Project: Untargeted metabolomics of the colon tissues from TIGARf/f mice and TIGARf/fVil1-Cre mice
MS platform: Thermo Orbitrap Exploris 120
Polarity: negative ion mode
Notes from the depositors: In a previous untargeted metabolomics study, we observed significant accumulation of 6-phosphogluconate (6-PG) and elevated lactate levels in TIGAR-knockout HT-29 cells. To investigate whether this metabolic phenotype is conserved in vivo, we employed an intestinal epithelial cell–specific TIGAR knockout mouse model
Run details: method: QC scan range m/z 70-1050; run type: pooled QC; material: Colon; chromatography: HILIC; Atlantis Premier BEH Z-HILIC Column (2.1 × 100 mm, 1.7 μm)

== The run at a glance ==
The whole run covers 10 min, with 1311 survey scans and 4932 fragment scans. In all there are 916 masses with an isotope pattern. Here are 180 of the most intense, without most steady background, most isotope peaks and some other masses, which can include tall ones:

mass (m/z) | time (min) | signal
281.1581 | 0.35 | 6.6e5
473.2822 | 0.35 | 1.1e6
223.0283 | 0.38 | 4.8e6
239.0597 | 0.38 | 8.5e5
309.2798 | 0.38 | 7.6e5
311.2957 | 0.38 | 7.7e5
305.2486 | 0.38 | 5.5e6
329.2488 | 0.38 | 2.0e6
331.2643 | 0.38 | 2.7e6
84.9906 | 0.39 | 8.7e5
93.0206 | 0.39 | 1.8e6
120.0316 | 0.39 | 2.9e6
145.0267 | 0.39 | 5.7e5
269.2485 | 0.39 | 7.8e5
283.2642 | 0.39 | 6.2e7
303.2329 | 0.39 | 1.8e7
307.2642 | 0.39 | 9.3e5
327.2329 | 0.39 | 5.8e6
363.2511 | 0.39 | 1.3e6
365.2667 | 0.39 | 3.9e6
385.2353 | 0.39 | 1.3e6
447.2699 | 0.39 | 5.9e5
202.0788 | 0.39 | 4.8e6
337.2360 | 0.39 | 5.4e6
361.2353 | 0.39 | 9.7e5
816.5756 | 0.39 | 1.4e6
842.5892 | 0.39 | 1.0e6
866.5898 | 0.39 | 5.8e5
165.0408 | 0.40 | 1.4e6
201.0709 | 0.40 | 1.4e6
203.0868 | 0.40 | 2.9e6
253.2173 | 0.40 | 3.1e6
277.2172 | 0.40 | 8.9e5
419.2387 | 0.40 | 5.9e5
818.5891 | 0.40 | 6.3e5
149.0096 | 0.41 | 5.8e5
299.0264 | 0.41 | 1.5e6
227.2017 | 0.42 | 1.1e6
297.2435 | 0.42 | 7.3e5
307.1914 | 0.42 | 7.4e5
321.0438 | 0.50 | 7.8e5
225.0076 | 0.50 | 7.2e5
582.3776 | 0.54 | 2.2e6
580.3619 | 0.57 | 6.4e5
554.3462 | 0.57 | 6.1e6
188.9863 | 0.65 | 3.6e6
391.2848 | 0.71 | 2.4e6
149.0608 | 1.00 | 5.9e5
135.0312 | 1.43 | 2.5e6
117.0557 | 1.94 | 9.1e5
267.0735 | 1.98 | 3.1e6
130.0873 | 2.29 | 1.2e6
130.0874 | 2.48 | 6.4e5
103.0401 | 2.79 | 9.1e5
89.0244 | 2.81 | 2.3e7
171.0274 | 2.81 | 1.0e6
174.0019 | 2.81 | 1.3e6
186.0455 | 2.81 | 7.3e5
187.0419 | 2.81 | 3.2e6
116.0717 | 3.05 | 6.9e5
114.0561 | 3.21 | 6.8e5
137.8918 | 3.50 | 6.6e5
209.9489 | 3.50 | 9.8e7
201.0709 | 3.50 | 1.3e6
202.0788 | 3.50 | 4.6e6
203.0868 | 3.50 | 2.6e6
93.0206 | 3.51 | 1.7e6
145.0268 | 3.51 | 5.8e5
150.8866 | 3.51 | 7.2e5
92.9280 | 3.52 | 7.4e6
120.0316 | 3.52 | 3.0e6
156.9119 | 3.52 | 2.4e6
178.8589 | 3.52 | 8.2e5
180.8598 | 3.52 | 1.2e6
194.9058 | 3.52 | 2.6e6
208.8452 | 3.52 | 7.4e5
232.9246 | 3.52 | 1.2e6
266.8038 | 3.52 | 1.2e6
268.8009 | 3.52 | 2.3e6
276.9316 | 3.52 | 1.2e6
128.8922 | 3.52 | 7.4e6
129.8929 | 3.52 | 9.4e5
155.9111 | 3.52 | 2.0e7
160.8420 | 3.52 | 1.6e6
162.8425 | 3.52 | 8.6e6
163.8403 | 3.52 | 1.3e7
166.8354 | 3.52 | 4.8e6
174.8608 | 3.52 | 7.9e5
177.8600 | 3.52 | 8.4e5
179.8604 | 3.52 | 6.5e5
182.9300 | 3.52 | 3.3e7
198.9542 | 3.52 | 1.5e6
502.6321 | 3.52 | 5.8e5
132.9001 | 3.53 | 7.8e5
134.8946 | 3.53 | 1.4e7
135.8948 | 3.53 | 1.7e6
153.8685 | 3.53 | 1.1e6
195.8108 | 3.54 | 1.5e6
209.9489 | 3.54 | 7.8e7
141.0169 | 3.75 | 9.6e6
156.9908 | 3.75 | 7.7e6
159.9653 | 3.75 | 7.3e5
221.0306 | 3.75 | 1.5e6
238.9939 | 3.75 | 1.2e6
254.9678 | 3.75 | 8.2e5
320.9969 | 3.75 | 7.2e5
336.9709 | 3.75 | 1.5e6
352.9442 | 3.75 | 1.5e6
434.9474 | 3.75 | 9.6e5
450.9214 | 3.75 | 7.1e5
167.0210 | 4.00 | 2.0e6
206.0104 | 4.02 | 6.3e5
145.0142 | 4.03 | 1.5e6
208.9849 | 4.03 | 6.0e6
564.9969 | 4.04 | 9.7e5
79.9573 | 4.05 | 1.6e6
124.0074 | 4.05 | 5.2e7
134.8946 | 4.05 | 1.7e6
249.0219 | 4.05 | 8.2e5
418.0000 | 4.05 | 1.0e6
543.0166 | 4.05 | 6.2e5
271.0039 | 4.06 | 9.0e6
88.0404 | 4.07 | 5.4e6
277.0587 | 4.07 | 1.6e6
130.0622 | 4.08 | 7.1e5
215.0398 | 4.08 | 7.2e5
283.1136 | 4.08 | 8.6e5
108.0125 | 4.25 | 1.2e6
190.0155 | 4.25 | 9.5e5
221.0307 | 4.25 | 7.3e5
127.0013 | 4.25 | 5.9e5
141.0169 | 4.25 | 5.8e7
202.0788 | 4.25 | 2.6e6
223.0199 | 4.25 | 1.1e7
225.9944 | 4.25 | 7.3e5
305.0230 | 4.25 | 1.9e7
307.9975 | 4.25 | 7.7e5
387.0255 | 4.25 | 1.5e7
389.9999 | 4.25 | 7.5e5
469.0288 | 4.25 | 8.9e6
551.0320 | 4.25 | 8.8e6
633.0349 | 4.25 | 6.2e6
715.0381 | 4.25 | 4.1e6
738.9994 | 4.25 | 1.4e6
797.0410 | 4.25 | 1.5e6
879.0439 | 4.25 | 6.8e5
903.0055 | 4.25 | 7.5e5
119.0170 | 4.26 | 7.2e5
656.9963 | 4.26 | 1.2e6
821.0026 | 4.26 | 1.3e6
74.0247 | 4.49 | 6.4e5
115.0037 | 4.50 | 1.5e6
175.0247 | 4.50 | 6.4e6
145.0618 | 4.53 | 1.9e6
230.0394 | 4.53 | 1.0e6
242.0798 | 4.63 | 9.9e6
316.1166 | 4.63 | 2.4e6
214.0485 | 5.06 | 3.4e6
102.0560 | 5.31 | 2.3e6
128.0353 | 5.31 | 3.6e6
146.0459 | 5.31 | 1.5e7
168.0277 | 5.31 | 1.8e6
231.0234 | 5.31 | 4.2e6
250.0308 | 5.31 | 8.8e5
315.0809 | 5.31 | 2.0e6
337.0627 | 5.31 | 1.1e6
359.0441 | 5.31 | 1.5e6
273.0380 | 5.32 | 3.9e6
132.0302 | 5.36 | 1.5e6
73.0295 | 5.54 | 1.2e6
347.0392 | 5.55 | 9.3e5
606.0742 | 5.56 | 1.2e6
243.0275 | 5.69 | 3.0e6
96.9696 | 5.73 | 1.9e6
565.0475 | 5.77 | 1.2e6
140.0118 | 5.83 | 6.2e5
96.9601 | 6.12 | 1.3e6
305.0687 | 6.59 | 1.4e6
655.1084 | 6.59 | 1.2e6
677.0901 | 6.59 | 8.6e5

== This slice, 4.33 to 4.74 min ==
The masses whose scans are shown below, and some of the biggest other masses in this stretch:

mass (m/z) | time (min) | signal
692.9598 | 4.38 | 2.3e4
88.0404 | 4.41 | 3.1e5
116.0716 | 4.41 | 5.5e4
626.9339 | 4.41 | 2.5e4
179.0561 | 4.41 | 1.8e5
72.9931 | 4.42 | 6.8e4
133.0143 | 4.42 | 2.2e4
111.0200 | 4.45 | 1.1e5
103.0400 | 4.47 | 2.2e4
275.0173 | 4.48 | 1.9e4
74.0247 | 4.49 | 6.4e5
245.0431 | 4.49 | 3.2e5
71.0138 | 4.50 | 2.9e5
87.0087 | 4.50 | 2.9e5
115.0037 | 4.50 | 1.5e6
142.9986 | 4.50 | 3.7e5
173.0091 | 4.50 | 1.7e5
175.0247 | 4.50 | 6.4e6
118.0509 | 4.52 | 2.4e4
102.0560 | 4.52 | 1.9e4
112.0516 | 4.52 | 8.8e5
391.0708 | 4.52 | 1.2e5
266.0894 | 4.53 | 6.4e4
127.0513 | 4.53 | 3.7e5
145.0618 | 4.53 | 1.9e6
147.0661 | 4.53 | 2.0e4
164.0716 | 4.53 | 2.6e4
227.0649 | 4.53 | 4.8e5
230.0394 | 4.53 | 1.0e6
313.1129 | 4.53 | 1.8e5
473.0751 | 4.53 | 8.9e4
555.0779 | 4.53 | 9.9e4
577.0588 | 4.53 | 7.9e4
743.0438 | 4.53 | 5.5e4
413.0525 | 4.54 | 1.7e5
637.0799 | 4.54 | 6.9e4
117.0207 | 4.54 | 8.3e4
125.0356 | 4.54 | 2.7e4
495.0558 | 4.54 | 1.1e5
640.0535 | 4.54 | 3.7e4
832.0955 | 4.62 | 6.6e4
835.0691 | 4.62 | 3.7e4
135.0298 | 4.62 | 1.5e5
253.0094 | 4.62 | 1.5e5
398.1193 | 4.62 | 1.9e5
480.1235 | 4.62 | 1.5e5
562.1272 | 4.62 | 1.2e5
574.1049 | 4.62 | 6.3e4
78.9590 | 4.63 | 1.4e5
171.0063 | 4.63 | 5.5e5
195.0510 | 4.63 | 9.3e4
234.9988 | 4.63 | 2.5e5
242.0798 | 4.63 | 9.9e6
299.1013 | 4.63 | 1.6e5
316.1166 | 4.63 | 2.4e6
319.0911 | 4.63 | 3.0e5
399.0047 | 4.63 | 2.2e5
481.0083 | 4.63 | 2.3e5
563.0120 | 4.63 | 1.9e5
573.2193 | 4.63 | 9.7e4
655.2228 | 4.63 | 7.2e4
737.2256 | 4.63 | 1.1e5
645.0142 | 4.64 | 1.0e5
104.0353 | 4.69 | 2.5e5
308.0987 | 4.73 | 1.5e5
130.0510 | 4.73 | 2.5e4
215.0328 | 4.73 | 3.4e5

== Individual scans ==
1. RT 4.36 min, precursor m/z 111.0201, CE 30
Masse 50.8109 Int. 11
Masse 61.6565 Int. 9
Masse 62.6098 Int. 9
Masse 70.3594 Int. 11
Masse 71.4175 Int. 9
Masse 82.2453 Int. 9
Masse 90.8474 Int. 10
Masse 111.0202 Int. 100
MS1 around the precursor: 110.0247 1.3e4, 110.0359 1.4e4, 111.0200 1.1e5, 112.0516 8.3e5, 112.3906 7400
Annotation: Composition C4H3N2O2-; not identified further. A better scan would help confirm this.

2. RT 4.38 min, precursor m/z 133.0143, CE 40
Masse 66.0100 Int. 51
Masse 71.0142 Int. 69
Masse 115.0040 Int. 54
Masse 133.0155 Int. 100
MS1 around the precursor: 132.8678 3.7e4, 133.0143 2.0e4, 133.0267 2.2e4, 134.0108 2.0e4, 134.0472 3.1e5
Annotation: Composition C4H5O5-; not identified further.
Peak formulas, by exact mass:
- 71.0142: C3H3O2- (CH2O3 lost)
- 115.0040: C4H3O4- (H2O lost)
- 133.0155: C4H5O5- (precursor)

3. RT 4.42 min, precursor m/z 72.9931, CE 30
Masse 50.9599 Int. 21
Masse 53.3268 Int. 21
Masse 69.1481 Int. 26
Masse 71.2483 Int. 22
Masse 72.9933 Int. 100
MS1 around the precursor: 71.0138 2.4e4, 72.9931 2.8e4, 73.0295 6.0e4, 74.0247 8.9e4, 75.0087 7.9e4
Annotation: Composition C2HO3-; not identified further. This ion alone may not settle the call. The spectrum may be mixed.

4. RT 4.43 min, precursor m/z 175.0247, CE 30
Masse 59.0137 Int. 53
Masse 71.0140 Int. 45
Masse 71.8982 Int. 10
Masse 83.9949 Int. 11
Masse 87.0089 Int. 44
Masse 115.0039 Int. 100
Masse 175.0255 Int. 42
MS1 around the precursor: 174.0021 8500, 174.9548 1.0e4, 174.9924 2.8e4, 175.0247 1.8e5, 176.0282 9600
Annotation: Composition C6H7O6-; not identified further. Class: Dihydrofurans.
Peak formulas, by exact mass:
- 59.0137: C2H3O2- (C4H4O4 lost)
- 71.0140: C3H3O2- (C3H4O4 lost)
- 87.0089: C3H3O3- (C3H4O3 lost)
- 115.0039: C4H3O4- (C2H4O2 lost)
- 175.0255: C6H7O6- (precursor)

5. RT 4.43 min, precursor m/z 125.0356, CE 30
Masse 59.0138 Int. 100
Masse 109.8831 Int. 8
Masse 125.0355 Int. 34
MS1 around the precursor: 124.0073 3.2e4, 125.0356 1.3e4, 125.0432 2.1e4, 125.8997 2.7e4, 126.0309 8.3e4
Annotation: Ion C5H5N2O2-, likely [M-H]- of C5H6N2O2; structure open. A better scan would help confirm this. The spectrum may be mixed.
Peak formulas, by exact mass:
- 59.0138: C2H3O2- (C3H2N2 lost)
- 125.0355: C5H5N2O2- (precursor)

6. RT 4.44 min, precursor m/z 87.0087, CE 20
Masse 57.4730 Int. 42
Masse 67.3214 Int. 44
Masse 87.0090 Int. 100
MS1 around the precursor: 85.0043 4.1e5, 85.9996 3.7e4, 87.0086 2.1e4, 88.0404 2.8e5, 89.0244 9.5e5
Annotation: Elutes with scan 4, whose fragments include this mass, so it may be a piece formed before the scan. Without that clue: Best ion formula, uncertain: C3H3O3-. This ion alone may not settle the call.

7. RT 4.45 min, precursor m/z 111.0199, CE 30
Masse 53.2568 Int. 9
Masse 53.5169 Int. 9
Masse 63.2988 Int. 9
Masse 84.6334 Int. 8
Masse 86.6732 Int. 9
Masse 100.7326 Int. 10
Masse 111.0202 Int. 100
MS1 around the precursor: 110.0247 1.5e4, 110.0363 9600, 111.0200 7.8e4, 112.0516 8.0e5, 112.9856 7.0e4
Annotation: Composition C4H3N2O2-; not identified further. A better scan would help confirm this.

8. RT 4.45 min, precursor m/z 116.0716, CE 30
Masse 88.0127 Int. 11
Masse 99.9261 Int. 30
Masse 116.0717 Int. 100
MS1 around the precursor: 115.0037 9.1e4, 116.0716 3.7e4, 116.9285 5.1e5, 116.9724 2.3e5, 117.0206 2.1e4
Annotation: Composition C5H10NO2-; not identified further. A better scan would help confirm this.

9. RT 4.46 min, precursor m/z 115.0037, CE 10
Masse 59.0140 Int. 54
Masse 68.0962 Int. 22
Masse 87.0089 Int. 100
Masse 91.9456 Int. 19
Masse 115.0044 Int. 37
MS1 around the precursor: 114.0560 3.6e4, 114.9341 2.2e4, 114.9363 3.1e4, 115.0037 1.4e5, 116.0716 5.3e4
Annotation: Comes out with scan 4, which has this ion among its fragments, so it may be a piece formed before the scan. From this scan alone: Ion C4H3O4-, likely [M-H]- of C4H4O4; structure open.
Peak formulas, by exact mass:
- 59.0140: C2H3O2- (C2O2 lost)
- 87.0089: C3H3O3- (CO lost)
- 115.0044: C4H3O4- (precursor)
Chance of each structure for C4H4O4 [M-H]-:
- Glycolide, O=C1COC(=O)CO1 38%
- 2,3,4-trihydroxycyclobut-2-en-1-one, O=C1C(O)=C(O)C1O 8%
- none of these 54%

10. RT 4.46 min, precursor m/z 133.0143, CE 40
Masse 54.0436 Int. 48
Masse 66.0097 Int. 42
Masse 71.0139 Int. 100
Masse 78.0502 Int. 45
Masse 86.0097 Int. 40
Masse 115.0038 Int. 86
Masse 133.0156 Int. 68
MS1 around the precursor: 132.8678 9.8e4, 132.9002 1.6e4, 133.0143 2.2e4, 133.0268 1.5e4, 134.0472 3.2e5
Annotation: Composition C4H5O5-; not identified further.
Peak formulas, by exact mass:
- 71.0139: C3H3O2- (CH2O3 lost)
- 115.0038: C4H3O4- (H2O lost)
- 133.0156: C4H5O5- (precursor)

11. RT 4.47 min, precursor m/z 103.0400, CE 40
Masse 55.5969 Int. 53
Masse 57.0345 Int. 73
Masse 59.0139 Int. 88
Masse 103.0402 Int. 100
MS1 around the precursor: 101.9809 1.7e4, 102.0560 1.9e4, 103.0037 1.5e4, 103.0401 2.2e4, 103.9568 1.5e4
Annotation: Composition C4H7O3-; not identified further. The spectrum may be mixed.
Peak formulas, by exact mass:
- 57.0345: C3H5O- (CH2O2 lost)
- 59.0139: C2H3O2- (C2H4O lost)
- 103.0402: C4H7O3- (precursor)

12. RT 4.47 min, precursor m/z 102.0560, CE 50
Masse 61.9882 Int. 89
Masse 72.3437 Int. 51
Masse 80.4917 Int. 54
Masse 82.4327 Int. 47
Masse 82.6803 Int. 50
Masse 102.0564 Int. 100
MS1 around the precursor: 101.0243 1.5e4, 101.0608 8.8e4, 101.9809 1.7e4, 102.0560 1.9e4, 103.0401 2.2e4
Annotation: Composition C4H8NO2-; not identified further. A better scan would help confirm this. Some main peaks are unassigned, so the spectrum may be mixed.

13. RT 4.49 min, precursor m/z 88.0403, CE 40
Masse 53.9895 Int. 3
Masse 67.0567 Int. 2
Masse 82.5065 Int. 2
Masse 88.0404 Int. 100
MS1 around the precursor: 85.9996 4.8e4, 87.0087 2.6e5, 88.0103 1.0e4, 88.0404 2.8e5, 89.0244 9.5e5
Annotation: Best ion formula, uncertain: C3H6NO2-. Possibly formed in the source.

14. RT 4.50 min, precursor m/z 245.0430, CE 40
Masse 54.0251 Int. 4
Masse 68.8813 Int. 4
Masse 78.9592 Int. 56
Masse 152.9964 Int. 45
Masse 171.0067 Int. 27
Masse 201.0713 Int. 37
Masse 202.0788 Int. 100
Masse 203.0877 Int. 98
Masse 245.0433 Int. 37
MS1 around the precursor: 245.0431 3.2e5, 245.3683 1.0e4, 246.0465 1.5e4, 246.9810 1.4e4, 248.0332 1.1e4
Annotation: Composition C6H14O8P-; not identified further. Some main peaks are unassigned, so the spectrum may be mixed.

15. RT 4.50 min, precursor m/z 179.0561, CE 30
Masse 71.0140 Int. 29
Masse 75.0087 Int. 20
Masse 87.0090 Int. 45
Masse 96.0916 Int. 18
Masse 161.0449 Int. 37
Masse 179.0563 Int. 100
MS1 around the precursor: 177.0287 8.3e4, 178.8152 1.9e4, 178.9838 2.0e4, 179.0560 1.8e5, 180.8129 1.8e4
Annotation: Ion C6H11O6-, likely [M-H]- of C6H12O6; structure open.
Peak formulas, by exact mass:
- 71.0140: C3H3O2- (C3H8O4 lost)
- 75.0087: C2H3O3- (C4H8O3 lost)
- 87.0090: C3H3O3- (C3H8O3 lost)
- 161.0449: C6H9O5- (H2O lost)
- 179.0563: C6H11O6- (precursor)
Chance of each structure for C6H12O6 [M-H]-:
- 2,3,4,5-tetrahydroxyhexanoic acid, CC(O)C(O)C(O)C(O)C(=O)O 11%
- COC1OC(O)C(O)C1(O)CO (in silico) 7%
- 2,3,4,6-tetrahydroxyhexanoic acid, O=C(O)C(O)C(O)C(O)CCO (in silico) 3%
- none of these 79%

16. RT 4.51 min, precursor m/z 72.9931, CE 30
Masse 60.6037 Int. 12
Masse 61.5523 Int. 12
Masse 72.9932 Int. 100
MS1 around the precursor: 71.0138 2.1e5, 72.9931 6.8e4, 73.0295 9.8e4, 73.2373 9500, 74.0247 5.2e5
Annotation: Composition C2HO3-; not identified further. This ion alone may not settle the call. The spectrum may be mixed.

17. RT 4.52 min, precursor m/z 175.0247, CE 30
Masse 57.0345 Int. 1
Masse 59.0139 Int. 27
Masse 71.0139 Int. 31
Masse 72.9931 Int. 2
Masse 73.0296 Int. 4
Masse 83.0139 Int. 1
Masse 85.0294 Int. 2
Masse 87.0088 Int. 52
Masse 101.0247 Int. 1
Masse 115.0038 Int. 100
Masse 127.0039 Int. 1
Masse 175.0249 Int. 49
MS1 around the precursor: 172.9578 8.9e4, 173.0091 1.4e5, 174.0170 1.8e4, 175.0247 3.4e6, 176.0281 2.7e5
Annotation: Comes out with scan 9, and together they fit one molecule, C4H4O4, as [M-H]- there and [M+CH3COO]- here. From this scan alone: C6H8O6, seen as [M-H]-. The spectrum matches Ascorbic acid, C1(O)=C(O)C(=O)OC1C(O)CO (MSI level 2). The spectrum does not separate it from OCC(O)c1oc(O)c(O)c1O. (Dihydrofurans).
Peak formulas, by exact mass:
- 59.0139: C2H3O2- (C4H4O4 lost)
- 71.0139: C3H3O2- (C3H4O4 lost)
- 72.9931: C2HO3- (C4H6O3 lost)
- 73.0296: C3H5O2- (C3H2O4 lost)
- 83.0139: C4H3O2- (C2H4O4 lost)
- 85.0294: C4H5O2- (C2H2O4 lost)
- 87.0088: C3H3O3- (C3H4O3 lost)
- 115.0038: C4H3O4- (C2H4O2 lost)
- 175.0249: C6H7O6- (precursor)

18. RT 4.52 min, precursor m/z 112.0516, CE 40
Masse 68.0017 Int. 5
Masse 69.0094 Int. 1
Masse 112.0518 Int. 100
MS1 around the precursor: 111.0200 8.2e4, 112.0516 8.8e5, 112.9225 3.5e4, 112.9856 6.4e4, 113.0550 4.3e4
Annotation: Ion C4H6N3O-, likely [M-H]- of C4H7N3O; structure open.
Peak formulas, by exact mass:
- 68.0017: C2N2O-•
- 69.0094: C2HN2O- (C2H5N lost)
- 112.0518: C4H6N3O- (precursor)
Chance of each structure for C4H7N3O [M-H]-:
- 3-cyano-1,1-dimethylurea, CN(C)C(=O)NC#N 19%
- Creatinine, CN1CC(=O)NC1=N 13%
- none of these 68%

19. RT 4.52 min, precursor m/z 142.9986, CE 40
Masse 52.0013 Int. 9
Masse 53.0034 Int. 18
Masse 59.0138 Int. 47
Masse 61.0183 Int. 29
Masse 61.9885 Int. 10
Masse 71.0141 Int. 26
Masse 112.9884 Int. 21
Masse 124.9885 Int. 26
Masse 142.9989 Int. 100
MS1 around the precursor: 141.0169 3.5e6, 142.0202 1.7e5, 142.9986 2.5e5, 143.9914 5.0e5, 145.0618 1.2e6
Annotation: Composition C5H3O5-; not identified further.
Peak formulas, by exact mass:
- 53.0034: C3HO- (C2H2O4 lost)
- 59.0138: C2H3O2- (C3O3 lost)
- 71.0141: C3H3O2- (C2O3 lost)
- 112.9884: C4HO4- (CH2O lost)
- 142.9989: C5H3O5- (precursor)

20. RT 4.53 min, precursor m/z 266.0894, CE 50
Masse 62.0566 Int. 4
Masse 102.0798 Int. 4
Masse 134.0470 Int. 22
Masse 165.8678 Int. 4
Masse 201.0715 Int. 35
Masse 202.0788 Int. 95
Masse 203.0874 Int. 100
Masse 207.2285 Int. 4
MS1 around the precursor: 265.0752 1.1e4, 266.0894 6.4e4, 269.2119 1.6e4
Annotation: Best ion formula, uncertain: C10H12N5O4-. Some main peaks are unassigned, so the spectrum may be mixed.

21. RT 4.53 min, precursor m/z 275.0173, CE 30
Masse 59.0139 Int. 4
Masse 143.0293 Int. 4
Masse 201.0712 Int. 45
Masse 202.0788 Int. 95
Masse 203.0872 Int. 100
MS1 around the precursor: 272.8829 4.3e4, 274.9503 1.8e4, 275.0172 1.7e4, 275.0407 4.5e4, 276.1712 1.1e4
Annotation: Composition C6H12O10P-; not identified further. Some main peaks are unassigned, so the spectrum may be mixed. The spectrum may be mixed.

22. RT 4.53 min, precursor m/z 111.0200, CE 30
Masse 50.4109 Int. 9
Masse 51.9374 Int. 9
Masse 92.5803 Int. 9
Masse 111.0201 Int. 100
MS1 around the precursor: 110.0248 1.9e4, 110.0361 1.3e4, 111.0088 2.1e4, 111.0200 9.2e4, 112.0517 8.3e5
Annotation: Composition C4H3N2O2-; not identified further. A better scan would help confirm this.

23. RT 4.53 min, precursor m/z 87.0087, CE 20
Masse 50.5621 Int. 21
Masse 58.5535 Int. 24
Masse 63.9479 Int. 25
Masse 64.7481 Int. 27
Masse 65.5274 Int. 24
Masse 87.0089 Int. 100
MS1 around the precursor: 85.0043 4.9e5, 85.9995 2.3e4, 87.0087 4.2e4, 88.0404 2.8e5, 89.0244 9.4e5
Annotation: Elutes with scan 17, whose fragments include this mass, so it may be a piece formed before the scan. Going by this scan only: Composition C3H3O3-; not identified further. Possibly formed in the source.

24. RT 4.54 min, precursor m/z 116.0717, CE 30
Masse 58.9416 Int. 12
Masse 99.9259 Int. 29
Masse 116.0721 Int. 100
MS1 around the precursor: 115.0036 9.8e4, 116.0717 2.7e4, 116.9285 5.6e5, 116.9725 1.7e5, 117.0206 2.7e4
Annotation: Composition C5H10NO2-; not identified further. A better scan would help confirm this. The spectrum may be mixed.

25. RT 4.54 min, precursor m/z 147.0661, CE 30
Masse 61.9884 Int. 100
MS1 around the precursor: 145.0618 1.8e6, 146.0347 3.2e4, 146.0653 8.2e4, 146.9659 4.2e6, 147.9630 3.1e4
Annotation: Best ion formula, uncertain: C6H11O4-. This ion alone may not settle the call. Some main peaks are unassigned, so the spectrum may be mixed. The spectrum may be mixed.

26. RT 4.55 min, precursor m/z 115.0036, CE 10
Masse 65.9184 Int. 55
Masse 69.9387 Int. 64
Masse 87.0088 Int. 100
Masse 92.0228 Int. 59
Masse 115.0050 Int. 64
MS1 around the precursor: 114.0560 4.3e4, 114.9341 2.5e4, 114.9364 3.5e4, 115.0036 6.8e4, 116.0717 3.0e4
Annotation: Comes out with scan 17, which has this ion among its fragments, so it may be a piece broken off in the ion source. Going by this scan only: Ion C4H3O4-, likely [M-H]- of C4H4O4; structure open. The spectrum may be mixed.

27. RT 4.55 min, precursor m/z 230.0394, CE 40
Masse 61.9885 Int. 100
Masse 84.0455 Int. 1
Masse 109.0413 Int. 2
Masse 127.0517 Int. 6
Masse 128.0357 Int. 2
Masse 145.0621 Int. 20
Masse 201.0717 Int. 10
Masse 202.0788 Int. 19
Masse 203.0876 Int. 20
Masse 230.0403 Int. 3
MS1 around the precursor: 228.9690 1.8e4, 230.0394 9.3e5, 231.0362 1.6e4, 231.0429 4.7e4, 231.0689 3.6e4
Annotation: No annotation.

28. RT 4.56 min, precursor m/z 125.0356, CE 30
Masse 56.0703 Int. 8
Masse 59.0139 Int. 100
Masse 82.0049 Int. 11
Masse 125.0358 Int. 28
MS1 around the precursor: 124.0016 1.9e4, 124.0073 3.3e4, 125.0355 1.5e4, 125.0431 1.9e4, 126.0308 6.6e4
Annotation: Ion C5H5N2O2-, likely [M-H]- of C5H6N2O2; structure open. The spectrum may be mixed.
Peak formulas, by exact mass:
- 59.0139: C2H3O2- (C3H2N2 lost)
- 125.0358: C5H5N2O2- (precursor)

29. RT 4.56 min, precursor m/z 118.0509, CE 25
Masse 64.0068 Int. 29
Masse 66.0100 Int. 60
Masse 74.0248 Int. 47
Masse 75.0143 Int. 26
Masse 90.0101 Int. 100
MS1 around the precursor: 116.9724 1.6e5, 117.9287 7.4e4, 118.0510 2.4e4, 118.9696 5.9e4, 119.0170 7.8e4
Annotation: Ion C4H8NO3-, likely [M-H]- of C4H9NO3; structure open. The spectrum may be mixed.

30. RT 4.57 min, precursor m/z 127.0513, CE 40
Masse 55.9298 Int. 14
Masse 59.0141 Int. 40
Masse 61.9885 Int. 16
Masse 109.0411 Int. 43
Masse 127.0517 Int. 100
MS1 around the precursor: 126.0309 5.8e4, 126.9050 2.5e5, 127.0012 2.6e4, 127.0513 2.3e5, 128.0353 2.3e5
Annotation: Composition C5H7N2O2-; not identified further.
Peak formulas, by exact mass:
- 59.0141: C2H3O2- (C3H4N2 lost)
- 109.0411: C5H5N2O- (H2O lost)
- 127.0517: C5H7N2O2- (precursor)

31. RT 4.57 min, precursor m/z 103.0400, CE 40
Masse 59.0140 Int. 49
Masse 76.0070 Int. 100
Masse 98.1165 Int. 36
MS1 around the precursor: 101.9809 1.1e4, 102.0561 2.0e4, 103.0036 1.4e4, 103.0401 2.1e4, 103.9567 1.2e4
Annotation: Composition C4H7O3-; not identified further.

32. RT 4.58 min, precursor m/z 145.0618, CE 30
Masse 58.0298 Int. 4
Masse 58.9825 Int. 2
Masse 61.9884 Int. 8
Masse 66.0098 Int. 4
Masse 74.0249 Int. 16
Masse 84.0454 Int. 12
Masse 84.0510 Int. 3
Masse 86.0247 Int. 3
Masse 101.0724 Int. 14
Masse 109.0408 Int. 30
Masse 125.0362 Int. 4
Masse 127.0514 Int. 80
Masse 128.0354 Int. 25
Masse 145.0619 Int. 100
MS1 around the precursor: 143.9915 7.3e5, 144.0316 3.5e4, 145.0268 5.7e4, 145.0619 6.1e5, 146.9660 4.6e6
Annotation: Glutamine, C5H10N2O3, [M-H]-, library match (level 2). SMILES NC(=O)CCC(N)C(=O)O The spectrum does not separate it from Ala-gly (CC(N)C(=O)NCC(=O)O). Class: Organic acids and derivatives > Carboxylic acids and derivatives.
Peak formulas, by exact mass:
- 74.0249: C2H4NO2- (C3H5NO lost)
- 84.0454: C4H6NO- (CH3NO2 lost)
- 101.0724: C4H9N2O- (CO2 lost)
- 109.0408: C5H5N2O- (2 H2O lost)
- 127.0514: C5H7N2O2- (H2O lost)
- 128.0354: C5H6NO3- (NH3 lost)
- 145.0619: C5H9N2O3- (precursor)

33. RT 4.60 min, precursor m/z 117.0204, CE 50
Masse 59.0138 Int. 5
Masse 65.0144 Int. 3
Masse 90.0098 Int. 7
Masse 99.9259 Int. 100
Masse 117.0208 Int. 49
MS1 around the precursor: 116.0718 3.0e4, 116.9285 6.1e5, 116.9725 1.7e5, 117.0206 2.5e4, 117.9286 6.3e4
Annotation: Likely inorganic or metal-containing ion. The spectrum may be mixed.

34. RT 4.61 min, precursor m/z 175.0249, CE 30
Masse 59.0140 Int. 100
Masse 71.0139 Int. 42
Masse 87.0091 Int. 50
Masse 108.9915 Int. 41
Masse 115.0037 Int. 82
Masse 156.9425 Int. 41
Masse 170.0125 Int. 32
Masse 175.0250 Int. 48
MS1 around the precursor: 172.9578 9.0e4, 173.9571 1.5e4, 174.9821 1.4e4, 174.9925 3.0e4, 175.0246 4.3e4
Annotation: Elutes with scan 9, and the two masses fit one molecule, C4H4O4, as [M-H]- there and [M+CH3COO]- here. So this ion is probably C6H7O6-.
Peak formulas, by exact mass:
- 59.0140: C2H3O2- (C4H4O4 lost)
- 71.0139: C3H3O2- (C3H4O4 lost)
- 87.0091: C3H3O3- (C3H4O3 lost)
- 115.0037: C4H3O4- (C2H4O2 lost)
- 175.0250: C6H7O6- (precursor)

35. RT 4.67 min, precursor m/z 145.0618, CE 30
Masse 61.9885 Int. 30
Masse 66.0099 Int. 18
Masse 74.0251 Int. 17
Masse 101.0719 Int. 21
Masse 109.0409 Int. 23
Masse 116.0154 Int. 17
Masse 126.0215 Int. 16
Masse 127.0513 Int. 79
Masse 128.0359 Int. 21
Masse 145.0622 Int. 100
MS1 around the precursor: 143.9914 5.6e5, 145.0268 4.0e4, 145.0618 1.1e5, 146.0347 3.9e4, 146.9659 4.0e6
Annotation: The ion is best explained as C5H9N2O3-.
Peak formulas, by exact mass:
- 74.0251: C2H4NO2- (C3H5NO lost)
- 101.0719: C4H9N2O- (CO2 lost)
- 109.0409: C5H5N2O- (2 H2O lost)
- 127.0513: C5H7N2O2- (H2O lost)
- 128.0359: C5H6NO3- (NH3 lost)
- 145.0622: C5H9N2O3- (precursor)

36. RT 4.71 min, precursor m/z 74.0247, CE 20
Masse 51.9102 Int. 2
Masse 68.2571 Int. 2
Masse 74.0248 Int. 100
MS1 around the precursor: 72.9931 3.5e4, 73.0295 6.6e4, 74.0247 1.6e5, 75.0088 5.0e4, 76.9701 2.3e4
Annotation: Composition C2H4NO2-; not identified further. A better scan would help confirm this.

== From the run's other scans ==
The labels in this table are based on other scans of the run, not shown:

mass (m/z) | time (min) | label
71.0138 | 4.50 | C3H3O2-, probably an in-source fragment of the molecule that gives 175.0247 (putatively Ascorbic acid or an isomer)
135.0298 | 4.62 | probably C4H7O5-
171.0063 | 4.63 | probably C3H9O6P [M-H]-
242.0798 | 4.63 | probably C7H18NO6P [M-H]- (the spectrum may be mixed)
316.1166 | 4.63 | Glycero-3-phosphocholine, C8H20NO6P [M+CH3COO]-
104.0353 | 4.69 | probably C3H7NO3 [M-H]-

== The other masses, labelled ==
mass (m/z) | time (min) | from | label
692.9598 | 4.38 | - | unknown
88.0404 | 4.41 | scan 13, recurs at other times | tentatively C3H6NO2- (perhaps background, or a peak's tail)
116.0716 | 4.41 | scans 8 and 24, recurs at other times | probably C5H10NO2- (perhaps background, or a peak's tail)
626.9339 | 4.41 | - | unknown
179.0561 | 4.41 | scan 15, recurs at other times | probably C6H12O6 [M-H]- (perhaps background, or a peak's tail)
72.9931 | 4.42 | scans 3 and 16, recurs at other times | probably C2HO3- (the spectrum may be mixed) (perhaps background, or a peak's tail)
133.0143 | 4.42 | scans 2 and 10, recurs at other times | C4H5O5- (perhaps background, or a peak's tail)
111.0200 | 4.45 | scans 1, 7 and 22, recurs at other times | probably C4H3N2O2- (perhaps background, or a peak's tail)
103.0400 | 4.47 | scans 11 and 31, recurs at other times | C4H7O3- (the spectrum may be mixed) (perhaps background, or a peak's tail)
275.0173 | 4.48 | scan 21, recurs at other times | probably C6H12O10P- (the spectrum may be mixed) (perhaps background, or a peak's tail)
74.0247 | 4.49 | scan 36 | probably C2H4NO2-
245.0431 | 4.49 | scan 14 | probably C6H14O8P- (the spectrum may be mixed)
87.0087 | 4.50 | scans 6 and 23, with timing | C3H3O3-, probably an in-source fragment of the molecule that gives 175.0247 (putatively Ascorbic acid or an isomer)
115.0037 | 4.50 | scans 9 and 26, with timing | C4H3O4-, probably an in-source fragment of the molecule that gives 175.0247 (putatively Ascorbic acid or an isomer)
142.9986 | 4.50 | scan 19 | C5H3O5-
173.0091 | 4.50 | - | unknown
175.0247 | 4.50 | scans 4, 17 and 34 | putatively Ascorbic acid or an isomer, C6H8O6 [M-H]-
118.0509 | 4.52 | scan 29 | probably C4H9NO3 [M-H]- (the spectrum may be mixed)
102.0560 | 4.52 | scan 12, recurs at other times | probably C4H8NO2- (the spectrum may be mixed) (perhaps background, or a peak's tail)
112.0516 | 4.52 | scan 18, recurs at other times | probably C4H7N3O [M-H]- (perhaps background, or a peak's tail)
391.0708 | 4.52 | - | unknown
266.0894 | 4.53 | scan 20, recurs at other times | tentatively C10H12N5O4- (the spectrum may be mixed) (perhaps background, or a peak's tail)
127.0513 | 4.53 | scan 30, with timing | probably [M-H-H2O]- of the molecule that gives 145.0618 (putatively Glutamine or an isomer)
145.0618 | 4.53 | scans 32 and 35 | putatively Glutamine or an isomer, C5H10N2O3 [M-H]-
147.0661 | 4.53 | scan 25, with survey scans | probably an isotope peak of 145.0618, and not the ion that its scan alone suggests
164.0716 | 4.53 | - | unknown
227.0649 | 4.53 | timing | probably [M-H+CH3COONa]- of the molecule that gives 145.0618 (putatively Glutamine or an isomer)
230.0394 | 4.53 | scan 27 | unknown
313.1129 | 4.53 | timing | probably [2M+Na-2H]- of the molecule that gives 145.0618 (putatively Glutamine or an isomer)
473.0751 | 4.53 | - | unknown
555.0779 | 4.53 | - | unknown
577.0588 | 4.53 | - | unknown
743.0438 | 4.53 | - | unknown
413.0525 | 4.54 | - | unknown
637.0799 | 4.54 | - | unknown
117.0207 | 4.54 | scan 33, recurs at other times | probably an inorganic or metal-containing ion (perhaps background, or a peak's tail)
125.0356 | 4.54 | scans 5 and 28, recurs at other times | probably C5H6N2O2 [M-H]- (the spectrum may be mixed) (perhaps background, or a peak's tail)
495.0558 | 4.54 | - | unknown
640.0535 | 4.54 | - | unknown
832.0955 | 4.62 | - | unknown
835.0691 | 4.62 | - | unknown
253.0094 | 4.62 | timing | probably [M-H+CH3COONa]- of the molecule that gives 171.0063 (C3H9O6P)
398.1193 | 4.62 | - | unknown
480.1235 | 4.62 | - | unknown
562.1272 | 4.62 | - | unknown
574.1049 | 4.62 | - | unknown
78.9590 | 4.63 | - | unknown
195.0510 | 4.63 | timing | probably [M+CH3COO]- of the molecule that gives 135.0298 (C4H8O5)
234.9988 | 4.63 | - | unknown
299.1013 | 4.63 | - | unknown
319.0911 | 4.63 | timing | probably [M+NO3]- of the molecule that gives 316.1166 (Glycero-3-phosphocholine)
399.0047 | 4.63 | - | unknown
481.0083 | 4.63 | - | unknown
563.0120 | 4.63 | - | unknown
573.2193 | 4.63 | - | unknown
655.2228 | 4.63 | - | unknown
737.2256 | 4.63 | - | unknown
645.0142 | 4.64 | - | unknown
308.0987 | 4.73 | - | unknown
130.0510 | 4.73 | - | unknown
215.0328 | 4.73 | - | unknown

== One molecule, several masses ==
- At 4.50 min, 4 masses probably come from one molecule, putatively Ascorbic acid or an isomer (C6H8O6): 175.0247 [M-H]-, 71.0138 fragment, 87.0087 fragment and 115.0037 fragment.
- At 4.53 min, 4 masses probably come from one molecule, putatively Glutamine or an isomer (C5H10N2O3): 145.0618 [M-H]-, 227.0649 [M-H+CH3COONa]-, 127.0513 [M-H-H2O]- and 313.1129 [2M+Na-2H]-.
- At 4.62 min, 2 masses probably come from one molecule, C4H8O5: 135.0298 [M-H]- and 195.0510 [M+CH3COO]-.
- At 4.63 min, 2 masses probably come from one molecule, Glycero-3-phosphocholine (C8H20NO6P): 316.1166 [M+CH3COO]- and 319.0911 [M+NO3]-.
- At 4.63 min, 2 masses probably come from one molecule, C3H9O6P: 171.0063 [M-H]- and 253.0094 [M-H+CH3COONa]-.